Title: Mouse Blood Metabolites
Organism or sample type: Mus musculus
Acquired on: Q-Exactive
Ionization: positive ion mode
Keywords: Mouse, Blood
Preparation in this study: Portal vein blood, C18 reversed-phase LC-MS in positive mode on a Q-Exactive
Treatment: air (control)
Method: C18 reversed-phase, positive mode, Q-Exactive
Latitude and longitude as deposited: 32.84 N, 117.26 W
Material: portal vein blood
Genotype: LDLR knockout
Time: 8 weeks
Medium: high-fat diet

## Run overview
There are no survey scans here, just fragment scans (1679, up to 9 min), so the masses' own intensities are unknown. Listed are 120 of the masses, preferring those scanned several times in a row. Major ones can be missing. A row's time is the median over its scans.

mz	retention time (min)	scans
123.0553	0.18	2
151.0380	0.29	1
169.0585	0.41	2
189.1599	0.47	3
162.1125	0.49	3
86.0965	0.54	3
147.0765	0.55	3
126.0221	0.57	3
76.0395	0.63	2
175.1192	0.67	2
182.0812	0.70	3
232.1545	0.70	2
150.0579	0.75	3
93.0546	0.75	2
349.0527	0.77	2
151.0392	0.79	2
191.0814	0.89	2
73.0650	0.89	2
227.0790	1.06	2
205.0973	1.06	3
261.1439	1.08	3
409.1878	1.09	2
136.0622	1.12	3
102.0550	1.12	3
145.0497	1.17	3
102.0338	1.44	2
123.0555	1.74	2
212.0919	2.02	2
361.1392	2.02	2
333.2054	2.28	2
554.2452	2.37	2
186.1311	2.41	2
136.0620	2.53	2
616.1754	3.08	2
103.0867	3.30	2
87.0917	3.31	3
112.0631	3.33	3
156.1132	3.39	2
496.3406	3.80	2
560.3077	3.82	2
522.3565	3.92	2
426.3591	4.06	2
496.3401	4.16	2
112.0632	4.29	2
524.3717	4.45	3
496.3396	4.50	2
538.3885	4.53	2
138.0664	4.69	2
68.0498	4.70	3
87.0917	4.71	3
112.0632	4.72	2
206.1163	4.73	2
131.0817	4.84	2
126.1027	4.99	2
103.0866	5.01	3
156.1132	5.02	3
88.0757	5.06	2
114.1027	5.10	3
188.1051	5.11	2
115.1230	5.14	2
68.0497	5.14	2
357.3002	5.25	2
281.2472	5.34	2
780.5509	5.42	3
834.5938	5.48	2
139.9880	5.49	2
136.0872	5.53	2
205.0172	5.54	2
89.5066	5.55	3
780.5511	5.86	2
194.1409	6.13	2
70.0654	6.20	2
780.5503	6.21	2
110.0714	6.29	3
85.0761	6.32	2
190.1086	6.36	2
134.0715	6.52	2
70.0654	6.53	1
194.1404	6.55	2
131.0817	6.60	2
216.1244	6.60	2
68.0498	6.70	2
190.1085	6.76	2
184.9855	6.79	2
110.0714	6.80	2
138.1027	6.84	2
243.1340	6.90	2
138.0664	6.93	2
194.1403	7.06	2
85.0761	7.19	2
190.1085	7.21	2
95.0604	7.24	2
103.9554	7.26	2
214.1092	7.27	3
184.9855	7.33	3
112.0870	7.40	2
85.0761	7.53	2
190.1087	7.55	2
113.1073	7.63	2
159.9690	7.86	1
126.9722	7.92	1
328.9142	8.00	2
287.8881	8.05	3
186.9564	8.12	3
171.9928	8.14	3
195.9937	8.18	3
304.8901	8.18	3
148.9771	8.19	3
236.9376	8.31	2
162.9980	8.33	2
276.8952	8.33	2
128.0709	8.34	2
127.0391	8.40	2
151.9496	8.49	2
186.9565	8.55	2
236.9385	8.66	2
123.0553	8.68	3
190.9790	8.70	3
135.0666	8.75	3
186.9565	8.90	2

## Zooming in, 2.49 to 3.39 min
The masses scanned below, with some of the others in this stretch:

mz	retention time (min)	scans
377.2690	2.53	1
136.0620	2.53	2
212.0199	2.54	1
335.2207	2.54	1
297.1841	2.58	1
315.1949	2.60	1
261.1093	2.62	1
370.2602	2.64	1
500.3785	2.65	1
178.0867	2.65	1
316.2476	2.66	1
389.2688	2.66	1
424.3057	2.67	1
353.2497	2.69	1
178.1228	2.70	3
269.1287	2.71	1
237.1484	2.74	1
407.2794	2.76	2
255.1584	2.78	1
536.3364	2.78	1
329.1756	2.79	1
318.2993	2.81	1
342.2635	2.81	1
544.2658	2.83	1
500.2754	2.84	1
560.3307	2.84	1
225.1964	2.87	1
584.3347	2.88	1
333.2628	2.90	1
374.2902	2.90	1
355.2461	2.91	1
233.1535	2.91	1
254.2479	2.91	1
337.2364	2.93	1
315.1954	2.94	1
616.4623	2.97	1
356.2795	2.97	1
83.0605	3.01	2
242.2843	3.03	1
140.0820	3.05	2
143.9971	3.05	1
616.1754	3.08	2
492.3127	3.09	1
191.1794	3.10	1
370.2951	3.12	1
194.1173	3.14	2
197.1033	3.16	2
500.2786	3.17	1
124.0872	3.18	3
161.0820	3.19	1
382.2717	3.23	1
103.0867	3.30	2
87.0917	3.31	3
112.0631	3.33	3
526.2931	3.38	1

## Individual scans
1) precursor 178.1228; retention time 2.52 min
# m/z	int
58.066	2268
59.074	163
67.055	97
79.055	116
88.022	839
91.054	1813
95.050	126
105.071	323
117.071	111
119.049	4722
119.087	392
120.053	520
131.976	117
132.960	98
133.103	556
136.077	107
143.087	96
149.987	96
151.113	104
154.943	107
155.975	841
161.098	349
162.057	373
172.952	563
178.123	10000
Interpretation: Composition C11H16NO+; not identified further. (p = 1.00).
Candidates for C11H16NO [M]+, with the chance of each: 34% (3-formylphenyl)methyl-trimethylazanium, C[N+](C)(C)Cc1cccc(C=O)c1; 27% (2-formylphenyl)methyl-trimethylazanium, C[N+](C)(C)Cc1ccccc1C=O; 16% trimethyl(phenacyl)azanium, C[N+](C)(C)CC(=O)c1ccccc1; 4% (4-formylphenyl)methyl-trimethylazanium, C[N+](C)(C)Cc1ccc(C=O)cc1; 19% other
Assigned peaks: 178.123: C11H16NO+ precursor; 119.049: C8H7O+ loss of C3H9N; 105.071: C8H9+ loss of C3H7NO; 91.054: C7H7+ loss of C4H9NO; 58.066: C3H8N+ loss of C8H8O

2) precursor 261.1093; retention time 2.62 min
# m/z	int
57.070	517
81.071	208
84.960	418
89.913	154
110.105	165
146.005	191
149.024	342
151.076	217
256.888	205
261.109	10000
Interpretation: C13H18NaO4+; most likely C13H18O4 as [M+Na]+. No structure assigned. (p = 0.90). Class: Benzene and substituted derivatives. Another ion of the same compound would help confirm this.
Assigned peaks: 261.109: C13H18NaO4+ precursor; 151.076: C9H11O2+ loss of C4H7NaO2; 149.024: C8H5O3+; 81.071: C6H9+ loss of C7H9NaO4; 57.070: C4H9+

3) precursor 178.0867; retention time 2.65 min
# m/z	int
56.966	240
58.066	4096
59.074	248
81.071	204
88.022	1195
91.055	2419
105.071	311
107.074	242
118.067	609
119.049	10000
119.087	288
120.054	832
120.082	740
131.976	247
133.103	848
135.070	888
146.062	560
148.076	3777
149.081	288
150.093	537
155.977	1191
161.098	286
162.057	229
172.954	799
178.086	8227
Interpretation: Composition C10H12NO2+; not identified further. Possibly formed in the source. (p = 0.97).
Assigned peaks: 178.086: C10H12NO2+ precursor; 148.076: C9H10NO+ loss of CH2O; 119.049: C8H7O+ loss of C2H5NO; 91.055: C7H7+ loss of C3H5NO2; 58.066: C3H8N+ loss of C7H4O2

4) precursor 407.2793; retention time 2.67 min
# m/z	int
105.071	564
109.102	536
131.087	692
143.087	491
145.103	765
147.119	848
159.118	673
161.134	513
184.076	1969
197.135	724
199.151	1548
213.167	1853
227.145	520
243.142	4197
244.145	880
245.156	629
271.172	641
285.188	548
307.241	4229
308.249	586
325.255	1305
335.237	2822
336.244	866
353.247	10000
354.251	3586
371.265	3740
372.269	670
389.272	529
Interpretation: Ion formula probably C24H39O5+. Another ion of the same compound would help confirm this.

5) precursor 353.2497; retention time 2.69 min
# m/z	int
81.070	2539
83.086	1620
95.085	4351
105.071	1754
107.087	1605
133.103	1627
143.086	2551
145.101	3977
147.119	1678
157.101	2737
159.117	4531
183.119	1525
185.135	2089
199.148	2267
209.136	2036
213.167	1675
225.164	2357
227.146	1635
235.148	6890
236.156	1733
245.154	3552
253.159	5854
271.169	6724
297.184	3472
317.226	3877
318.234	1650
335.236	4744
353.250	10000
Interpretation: Composition C24H33O2+; not identified further. (p = 0.99).
Assigned peaks: 353.250: C24H33O2+ precursor; 335.236: C24H31O+ loss of H2O; 318.234: C24H30+•; 317.226: C24H29+ loss of 2 H2O; 297.184: C20H25O2+ loss of C4H8; 271.169: C18H23O2+ loss of C6H10; 253.159: C18H21O+ loss of C6H12O; 245.154: C16H21O2+ loss of C8H12; 236.156: C18H20+•; 235.148: C18H19+ loss of C6H14O2; 225.164: C17H21+ loss of C7H12O2; 199.148: C15H19+ loss of C9H14O2; 159.117: C12H15+ loss of C12H18O2; 157.101: C12H13+ loss of C12H20O2; 145.101: C11H13+; 143.086: C11H11+; 107.087: C8H11+; 105.071: C8H9+; 95.085: C7H11+; 83.086: C6H11+; 81.070: C6H9+

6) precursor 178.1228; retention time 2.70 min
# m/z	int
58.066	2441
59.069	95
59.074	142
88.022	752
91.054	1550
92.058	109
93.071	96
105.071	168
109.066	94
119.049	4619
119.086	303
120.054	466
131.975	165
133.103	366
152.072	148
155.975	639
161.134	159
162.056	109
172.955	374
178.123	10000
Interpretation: Composition C11H16NO+; not identified further. (p = 1.00).
Candidates for C11H16NO [M]+, with the chance of each: 34% (3-formylphenyl)methyl-trimethylazanium, C[N+](C)(C)Cc1cccc(C=O)c1; 27% (2-formylphenyl)methyl-trimethylazanium, C[N+](C)(C)Cc1ccccc1C=O; 16% trimethyl(phenacyl)azanium, C[N+](C)(C)CC(=O)c1ccccc1; 4% (4-formylphenyl)methyl-trimethylazanium, C[N+](C)(C)Cc1ccc(C=O)cc1; 19% other
Assigned peaks: 178.123: C11H16NO+ precursor; 119.086: C9H11+ loss of C2H5NO; 119.049: C8H7O+ loss of C3H9N; 91.054: C7H7+ loss of C4H9NO; 58.066: C3H8N+ loss of C8H8O

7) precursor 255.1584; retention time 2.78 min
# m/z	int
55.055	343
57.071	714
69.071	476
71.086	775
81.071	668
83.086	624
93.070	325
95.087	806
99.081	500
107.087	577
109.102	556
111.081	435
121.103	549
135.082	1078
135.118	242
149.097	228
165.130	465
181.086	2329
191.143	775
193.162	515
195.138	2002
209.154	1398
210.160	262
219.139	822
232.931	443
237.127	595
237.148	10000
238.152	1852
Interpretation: C14H23O4+; most likely C14H22O4 as [M+H]+. No structure assigned. (p = 0.95).
Assigned peaks: 237.148: C14H21O3+ loss of H2O; 219.139: C14H19O2+ loss of 2 H2O; 209.154: C13H21O2+ loss of CH2O2; 195.138: C12H19O2+ loss of C2H4O2; 191.143: C13H19O+ loss of CH2O2 + H2O; 181.086: C10H13O3+ loss of C4H10O; 111.081: C7H11O+ loss of C7H12O3; 99.081: C6H11O+ loss of C8H12O3; 95.087: C7H11+ loss of C7H12O4; 83.086: C6H11+ loss of C8H12O4; 81.071: C6H9+ loss of C8H14O4; 71.086: C5H11+ loss of C9H12O4; 69.071: C5H9+ loss of C9H14O4; 57.071: C4H9+ loss of C10H14O4

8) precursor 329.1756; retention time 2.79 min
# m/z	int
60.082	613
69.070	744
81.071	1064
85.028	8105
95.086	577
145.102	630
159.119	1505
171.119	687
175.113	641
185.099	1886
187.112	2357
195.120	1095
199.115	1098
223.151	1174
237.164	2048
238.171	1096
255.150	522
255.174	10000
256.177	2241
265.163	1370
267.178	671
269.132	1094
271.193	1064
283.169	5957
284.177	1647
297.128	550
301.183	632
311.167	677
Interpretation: Composition C20H25O4+; not identified further. (p = 0.99).
Assigned peaks: 284.177: C19H24O2+•; 283.169: C19H23O2+ loss of CH2O2; 255.174: C18H23O+ loss of C2H2O3; 238.171: C18H22+•; 237.164: C18H21+ loss of C2H4O4; 187.112: C13H15O+ loss of C7H10O3; 95.086: C7H11+; 85.028: C4H5O2+; 81.071: C6H9+; 69.070: C5H9+

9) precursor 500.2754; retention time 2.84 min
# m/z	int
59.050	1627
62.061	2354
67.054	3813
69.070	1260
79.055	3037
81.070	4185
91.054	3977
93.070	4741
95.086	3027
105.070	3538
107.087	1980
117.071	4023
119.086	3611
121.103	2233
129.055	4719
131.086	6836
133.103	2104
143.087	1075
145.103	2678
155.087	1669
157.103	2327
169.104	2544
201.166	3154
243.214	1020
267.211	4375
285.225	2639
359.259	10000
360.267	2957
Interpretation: [M+H]+ of LPE 20:5, C25H42NO7P (rule-based lipid annotation).
Assigned peaks: 360.267: C19H39NO3P+ loss of C6H4O4; 359.259: C23H35O3+ loss of C2H8NO4P; 267.211: C20H27+; 131.086: C10H11+; 129.055: C6H9O3+; 119.086: C9H11+; 107.087: C8H11+; 105.070: C8H9+; 95.086: C7H11+; 93.070: C7H9+; 91.054: C7H7+; 81.070: C6H9+; 79.055: C6H7+; 69.070: C5H9+; 67.054: C5H7+; 62.061: C2H8NO+; 59.050: C3H7O+

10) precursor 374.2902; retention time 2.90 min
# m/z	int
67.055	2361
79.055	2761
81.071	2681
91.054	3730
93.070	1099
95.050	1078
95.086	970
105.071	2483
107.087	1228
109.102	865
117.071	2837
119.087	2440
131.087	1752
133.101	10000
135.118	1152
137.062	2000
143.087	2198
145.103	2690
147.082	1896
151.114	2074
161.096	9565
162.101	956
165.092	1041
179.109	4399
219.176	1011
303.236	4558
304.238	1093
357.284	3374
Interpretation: Ion formula probably C20H40NO5+. Another ion of the same compound would help confirm this.

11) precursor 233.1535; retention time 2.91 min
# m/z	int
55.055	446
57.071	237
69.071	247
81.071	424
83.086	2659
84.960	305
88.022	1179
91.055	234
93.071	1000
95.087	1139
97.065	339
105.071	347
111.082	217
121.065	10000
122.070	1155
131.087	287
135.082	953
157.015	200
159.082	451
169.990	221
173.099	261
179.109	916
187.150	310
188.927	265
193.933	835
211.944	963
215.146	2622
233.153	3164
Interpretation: Ion formula probably C15H21O2+. The call may need more than this one scan. (p = 0.78).
Assigned peaks: 233.153: C15H21O2+ precursor; 121.065: C8H9O+ loss of C7H12O; 95.087: C7H11+ loss of C8H10O2; 93.071: C7H9+ loss of C8H12O2; 83.086: C6H11+ loss of C9H10O2; 81.071: C6H9+ loss of C9H12O2; 55.055: C4H7+ loss of C11H14O2

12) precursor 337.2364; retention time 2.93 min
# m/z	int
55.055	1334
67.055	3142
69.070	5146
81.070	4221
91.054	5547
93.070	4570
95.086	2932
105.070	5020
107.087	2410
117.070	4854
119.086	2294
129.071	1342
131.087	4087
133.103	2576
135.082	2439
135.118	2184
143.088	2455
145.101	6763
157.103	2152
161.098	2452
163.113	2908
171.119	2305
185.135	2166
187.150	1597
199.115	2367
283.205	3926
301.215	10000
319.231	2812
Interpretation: C20H33O4+; most likely C20H32O4 as [M+H]+. No structure assigned. (p = 0.74).
Candidates for C20H32O4 [M+H]+, with the chance of each: 13% PGB1, CCCCCC(O)C=CC1=C(CCCCCCC(=O)O)C(=O)CC1; 87% other
Assigned peaks: 301.215: C20H29O2+ loss of 2 H2O; 283.205: C20H27O+ loss of 3 H2O; 145.101: C11H13+ loss of C9H20O4; 119.086: C9H11+; 117.070: C9H9+; 107.087: C8H11+; 105.070: C8H9+; 95.086: C7H11+; 93.070: C7H9+; 91.054: C7H7+; 81.070: C6H9+; 69.070: C5H9+; 67.055: C5H7+; 55.055: C4H7+

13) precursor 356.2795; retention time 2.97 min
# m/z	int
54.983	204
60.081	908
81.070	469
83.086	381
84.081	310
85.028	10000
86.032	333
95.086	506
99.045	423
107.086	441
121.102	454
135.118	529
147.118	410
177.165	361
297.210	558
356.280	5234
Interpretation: Composition C20H38NO4+; not identified further. (p = 1.00). Class: Fatty Acyls.
Assigned peaks: 356.280: C20H38NO4+ precursor; 135.118: C10H15+; 121.102: C9H13+; 107.086: C8H11+; 99.045: C5H7O2+; 95.086: C7H11+; 85.028: C4H5O2+; 81.070: C6H9+; 60.081: C3H10N+

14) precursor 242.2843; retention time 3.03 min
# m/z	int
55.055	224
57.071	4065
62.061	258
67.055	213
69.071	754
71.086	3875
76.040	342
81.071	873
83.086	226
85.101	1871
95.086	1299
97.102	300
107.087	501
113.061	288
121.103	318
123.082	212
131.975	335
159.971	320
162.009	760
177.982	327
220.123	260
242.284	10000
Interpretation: Composition C16H36N+; not identified further. (p = 1.00).
Assigned peaks: 242.284: C16H36N+ precursor; 97.102: C7H13+; 85.101: C6H13+ loss of C10H23N; 83.086: C6H11+; 71.086: C5H11+ loss of C11H25N; 69.071: C5H9+; 57.071: C4H9+ loss of C12H27N; 55.055: C4H7+

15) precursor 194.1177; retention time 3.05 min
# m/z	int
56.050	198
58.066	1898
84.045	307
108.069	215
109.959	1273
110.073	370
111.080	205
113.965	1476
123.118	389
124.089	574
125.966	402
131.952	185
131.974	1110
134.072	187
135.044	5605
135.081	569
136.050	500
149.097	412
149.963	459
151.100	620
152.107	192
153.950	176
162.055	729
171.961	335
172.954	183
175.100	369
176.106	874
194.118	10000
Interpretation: Composition C11H16NO2+; not identified further. (p = 0.92).
Candidates for C11H16NO2 [M]+, with the chance of each: 22% (4-carboxyphenyl)methyl-trimethylazanium, C[N+](C)(C)Cc1ccc(C(=O)O)cc1; 6% (3-carboxyphenyl)methyl-trimethylazanium, C[N+](C)(C)Cc1cccc(C(=O)O)c1; 72% other
Assigned peaks: 194.118: C11H16NO2+ precursor; 151.100: C9H13NO+•; 149.097: C10H13O+ loss of CH3NO; 135.081: C9H11O+ loss of C2H5NO; 135.044: C8H7O2+ loss of C3H9N; 84.045: C4H6NO+ loss of C7H10O; 58.066: C3H8N+ loss of C8H8O2

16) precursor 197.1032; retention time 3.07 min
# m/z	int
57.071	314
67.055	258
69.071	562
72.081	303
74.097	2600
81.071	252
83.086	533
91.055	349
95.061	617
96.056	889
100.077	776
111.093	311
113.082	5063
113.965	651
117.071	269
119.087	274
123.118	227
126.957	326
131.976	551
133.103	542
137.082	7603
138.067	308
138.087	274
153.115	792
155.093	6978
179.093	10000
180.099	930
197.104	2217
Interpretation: C8H13N4O2+; most likely C8H12N4O2 as [M+H]+. No structure assigned. (p = 0.94).
Assigned peaks: 197.104: C8H13N4O2+ precursor; 179.093: C8H11N4O+ loss of H2O; 155.093: C6H11N4O+ loss of C2H2O; 137.082: C6H9N4+ loss of C2H4O2; 113.082: C4H9N4+ loss of C4H4O2; 100.077: C5H10NO+ loss of C3H3N3O; 96.056: C4H6N3+ loss of C4H7NO2; 95.061: C5H7N2+ loss of C3H6N2O2; 83.086: C6H11+ loss of C2H2N4O2; 69.071: C5H9+ loss of C3H4N4O2

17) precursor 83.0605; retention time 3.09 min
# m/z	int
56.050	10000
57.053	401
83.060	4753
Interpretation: C4H7N2+; most likely C4H6N2 as [M+H]+. No structure assigned. (p = 0.95).
Candidates for C4H6N2 [M+H]+, with the chance of each: 39% Fomepizole, Cc1cn[nH]c1; 9% 4-methylimidazole, Cc1cnc[nH]1; 52% other
Assigned peaks: 83.060: C4H7N2+ precursor; 56.050: C3H6N+ loss of HCN

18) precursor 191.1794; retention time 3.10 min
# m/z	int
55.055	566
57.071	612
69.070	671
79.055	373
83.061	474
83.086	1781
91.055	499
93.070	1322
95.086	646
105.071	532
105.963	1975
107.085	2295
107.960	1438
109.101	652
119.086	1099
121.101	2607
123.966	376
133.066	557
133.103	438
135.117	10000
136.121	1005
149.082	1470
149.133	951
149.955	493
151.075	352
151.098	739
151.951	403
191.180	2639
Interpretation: Composition C14H23+; not identified further. (p = 1.00).
Assigned peaks: 191.180: C14H23+ precursor; 149.133: C11H17+ loss of C3H6; 135.117: C10H15+ loss of C4H8; 121.101: C9H13+ loss of C5H10; 119.086: C9H11+ loss of C5H12; 109.101: C8H13+ loss of C6H10; 107.085: C8H11+ loss of C6H12; 95.086: C7H11+ loss of C7H12; 93.070: C7H9+ loss of C7H14; 91.055: C7H7+ loss of C7H16; 83.086: C6H11+ loss of C8H12; 69.070: C5H9+ loss of C9H14; 57.071: C4H9+ loss of C10H14; 55.055: C4H7+ loss of C10H16

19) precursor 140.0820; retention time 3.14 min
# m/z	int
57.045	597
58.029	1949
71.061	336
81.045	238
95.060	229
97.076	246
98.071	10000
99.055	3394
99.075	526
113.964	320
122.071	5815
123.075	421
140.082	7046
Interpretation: Composition C6H10N3O+; not identified further. (p = 0.99).
Assigned peaks: 140.082: C6H10N3O+ precursor; 122.071: C6H8N3+ loss of H2O; 99.055: C4H7N2O+ loss of C2H3N; 98.071: C4H8N3+ loss of C2H2O; 58.029: C2H4NO+ loss of C4H6N2; 57.045: C2H5N2+ loss of C4H5NO

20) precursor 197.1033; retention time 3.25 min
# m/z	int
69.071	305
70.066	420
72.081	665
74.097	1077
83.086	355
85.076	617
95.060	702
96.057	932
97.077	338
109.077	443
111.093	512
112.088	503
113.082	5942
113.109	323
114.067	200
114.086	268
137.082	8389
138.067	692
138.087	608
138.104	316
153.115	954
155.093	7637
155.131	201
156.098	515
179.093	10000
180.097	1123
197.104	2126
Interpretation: C8H13N4O2+; most likely C8H12N4O2 as [M+H]+. No structure assigned. (p = 0.96).
Assigned peaks: 197.104: C8H13N4O2+ precursor; 179.093: C8H11N4O+ loss of H2O; 155.093: C6H11N4O+ loss of C2H2O; 138.067: C6H8N3O+ loss of C2H5NO; 137.082: C6H9N4+ loss of C2H4O2; 113.082: C4H9N4+ loss of C4H4O2; 96.057: C4H6N3+ loss of C4H7NO2; 95.060: C5H7N2+ loss of C3H6N2O2; 85.076: C4H9N2+ loss of C4H4N2O2; 72.081: C4H10N+ loss of C4H3N3O2; 70.066: C4H8N+ loss of C4H5N3O2

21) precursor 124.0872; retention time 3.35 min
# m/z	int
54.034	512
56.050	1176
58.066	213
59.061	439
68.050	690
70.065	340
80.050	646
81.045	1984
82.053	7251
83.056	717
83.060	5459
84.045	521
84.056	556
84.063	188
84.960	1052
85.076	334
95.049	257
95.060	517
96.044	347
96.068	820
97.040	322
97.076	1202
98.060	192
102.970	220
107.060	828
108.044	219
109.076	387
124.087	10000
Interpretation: Composition C6H10N3+; not identified further. (p = 1.00).
Assigned peaks: 124.087: C6H10N3+ precursor; 107.060: C6H7N2+ loss of NH3; 97.076: C5H9N2+ loss of HCN; 95.060: C5H7N2+ loss of CH3N; 85.076: C4H9N2+ loss of C2HN; 84.056: C3H6N3+ loss of C3H4; 83.060: C4H7N2+ loss of C2H3N; 81.045: C4H5N2+ loss of C2H5N; 80.050: C5H6N+ loss of CH4N2; 70.065: C4H8N+ loss of C2H2N2; 68.050: C4H6N+ loss of C2H4N2; 59.061: C2H7N2+ loss of C4H3N; 56.050: C3H6N+ loss of C3H4N2; 54.034: C3H4N+ loss of C3H6N2

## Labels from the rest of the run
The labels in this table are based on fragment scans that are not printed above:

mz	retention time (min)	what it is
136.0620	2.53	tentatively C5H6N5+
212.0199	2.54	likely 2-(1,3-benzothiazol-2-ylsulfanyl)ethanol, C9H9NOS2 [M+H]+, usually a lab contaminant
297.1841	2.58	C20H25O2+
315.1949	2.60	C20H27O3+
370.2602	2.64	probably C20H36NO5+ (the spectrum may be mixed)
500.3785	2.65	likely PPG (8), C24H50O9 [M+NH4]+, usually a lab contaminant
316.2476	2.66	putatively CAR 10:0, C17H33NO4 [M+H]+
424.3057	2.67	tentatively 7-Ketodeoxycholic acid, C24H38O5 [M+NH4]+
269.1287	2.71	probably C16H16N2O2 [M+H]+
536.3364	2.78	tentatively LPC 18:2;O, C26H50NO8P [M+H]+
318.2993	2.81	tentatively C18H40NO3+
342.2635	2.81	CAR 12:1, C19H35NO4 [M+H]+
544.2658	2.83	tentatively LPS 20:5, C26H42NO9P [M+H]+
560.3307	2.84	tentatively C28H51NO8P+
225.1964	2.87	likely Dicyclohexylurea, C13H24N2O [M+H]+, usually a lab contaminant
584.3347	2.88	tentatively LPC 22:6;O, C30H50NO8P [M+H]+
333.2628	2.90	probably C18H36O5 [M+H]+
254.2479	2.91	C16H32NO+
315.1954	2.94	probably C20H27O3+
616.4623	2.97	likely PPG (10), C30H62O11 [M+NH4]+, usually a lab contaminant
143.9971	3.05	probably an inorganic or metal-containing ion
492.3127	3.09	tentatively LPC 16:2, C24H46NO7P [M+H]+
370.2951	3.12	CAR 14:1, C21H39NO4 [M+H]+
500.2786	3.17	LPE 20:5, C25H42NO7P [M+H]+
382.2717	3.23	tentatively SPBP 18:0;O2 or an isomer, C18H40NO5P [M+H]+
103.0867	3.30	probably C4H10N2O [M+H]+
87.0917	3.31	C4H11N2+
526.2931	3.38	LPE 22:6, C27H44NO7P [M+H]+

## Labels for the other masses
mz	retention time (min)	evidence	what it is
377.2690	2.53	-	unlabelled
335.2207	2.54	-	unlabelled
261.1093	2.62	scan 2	probably C13H18O4 [M+Na]+
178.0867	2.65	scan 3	probably C10H12NO2+
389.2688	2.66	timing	probably [M+H-H2O]+ of the molecule that gives 424.3057 (tentatively 7-Ketodeoxycholic acid)
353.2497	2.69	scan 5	C24H33O2+
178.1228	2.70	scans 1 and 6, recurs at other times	C11H16NO+ (perhaps background, or a peak's tail)
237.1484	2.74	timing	probably [M+H-H2O]+ of the molecule that gives 255.1584 (C14H22O4)
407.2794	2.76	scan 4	tentatively C24H39O5+
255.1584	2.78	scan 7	probably C14H22O4 [M+H]+
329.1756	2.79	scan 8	C20H25O4+
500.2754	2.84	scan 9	LPE 20:5, C25H42NO7P [M+H]+
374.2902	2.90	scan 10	tentatively C20H40NO5+
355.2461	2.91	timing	probably [M+Na]+ of the molecule that gives 333.2628 (C18H36O5)
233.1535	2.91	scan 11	tentatively C15H21O2+
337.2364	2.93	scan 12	probably C20H32O4 [M+H]+
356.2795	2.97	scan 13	C20H38NO4+
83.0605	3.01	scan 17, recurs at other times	probably C4H6N2 [M+H]+ (perhaps background, or a peak's tail)
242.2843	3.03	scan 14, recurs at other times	C16H36N+ (perhaps background, or a peak's tail)
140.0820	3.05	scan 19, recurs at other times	C6H10N3O+ (perhaps background, or a peak's tail)
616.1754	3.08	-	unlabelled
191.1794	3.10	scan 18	C14H23+
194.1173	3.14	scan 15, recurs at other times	C11H16NO2+ (perhaps background, or a peak's tail)
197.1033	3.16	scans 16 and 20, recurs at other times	probably C8H12N4O2 [M+H]+ (perhaps background, or a peak's tail)
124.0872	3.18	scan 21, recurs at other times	C6H10N3+ (perhaps background, or a peak's tail)
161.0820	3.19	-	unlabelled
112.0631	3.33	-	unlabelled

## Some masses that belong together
- At 2.67 min, 2 masses probably come from one molecule, tentatively 7-Ketodeoxycholic acid (C24H38O5): 424.3057 [M+NH4]+ and 389.2688 [M+H-H2O]+.
- At 2.78 min, 2 masses probably come from one molecule, C14H22O4: 255.1584 [M+H]+ and 237.1484 [M+H-H2O]+.
- At 2.90 min, 2 masses probably come from one molecule, C18H36O5: 333.2628 [M+H]+ and 355.2461 [M+Na]+.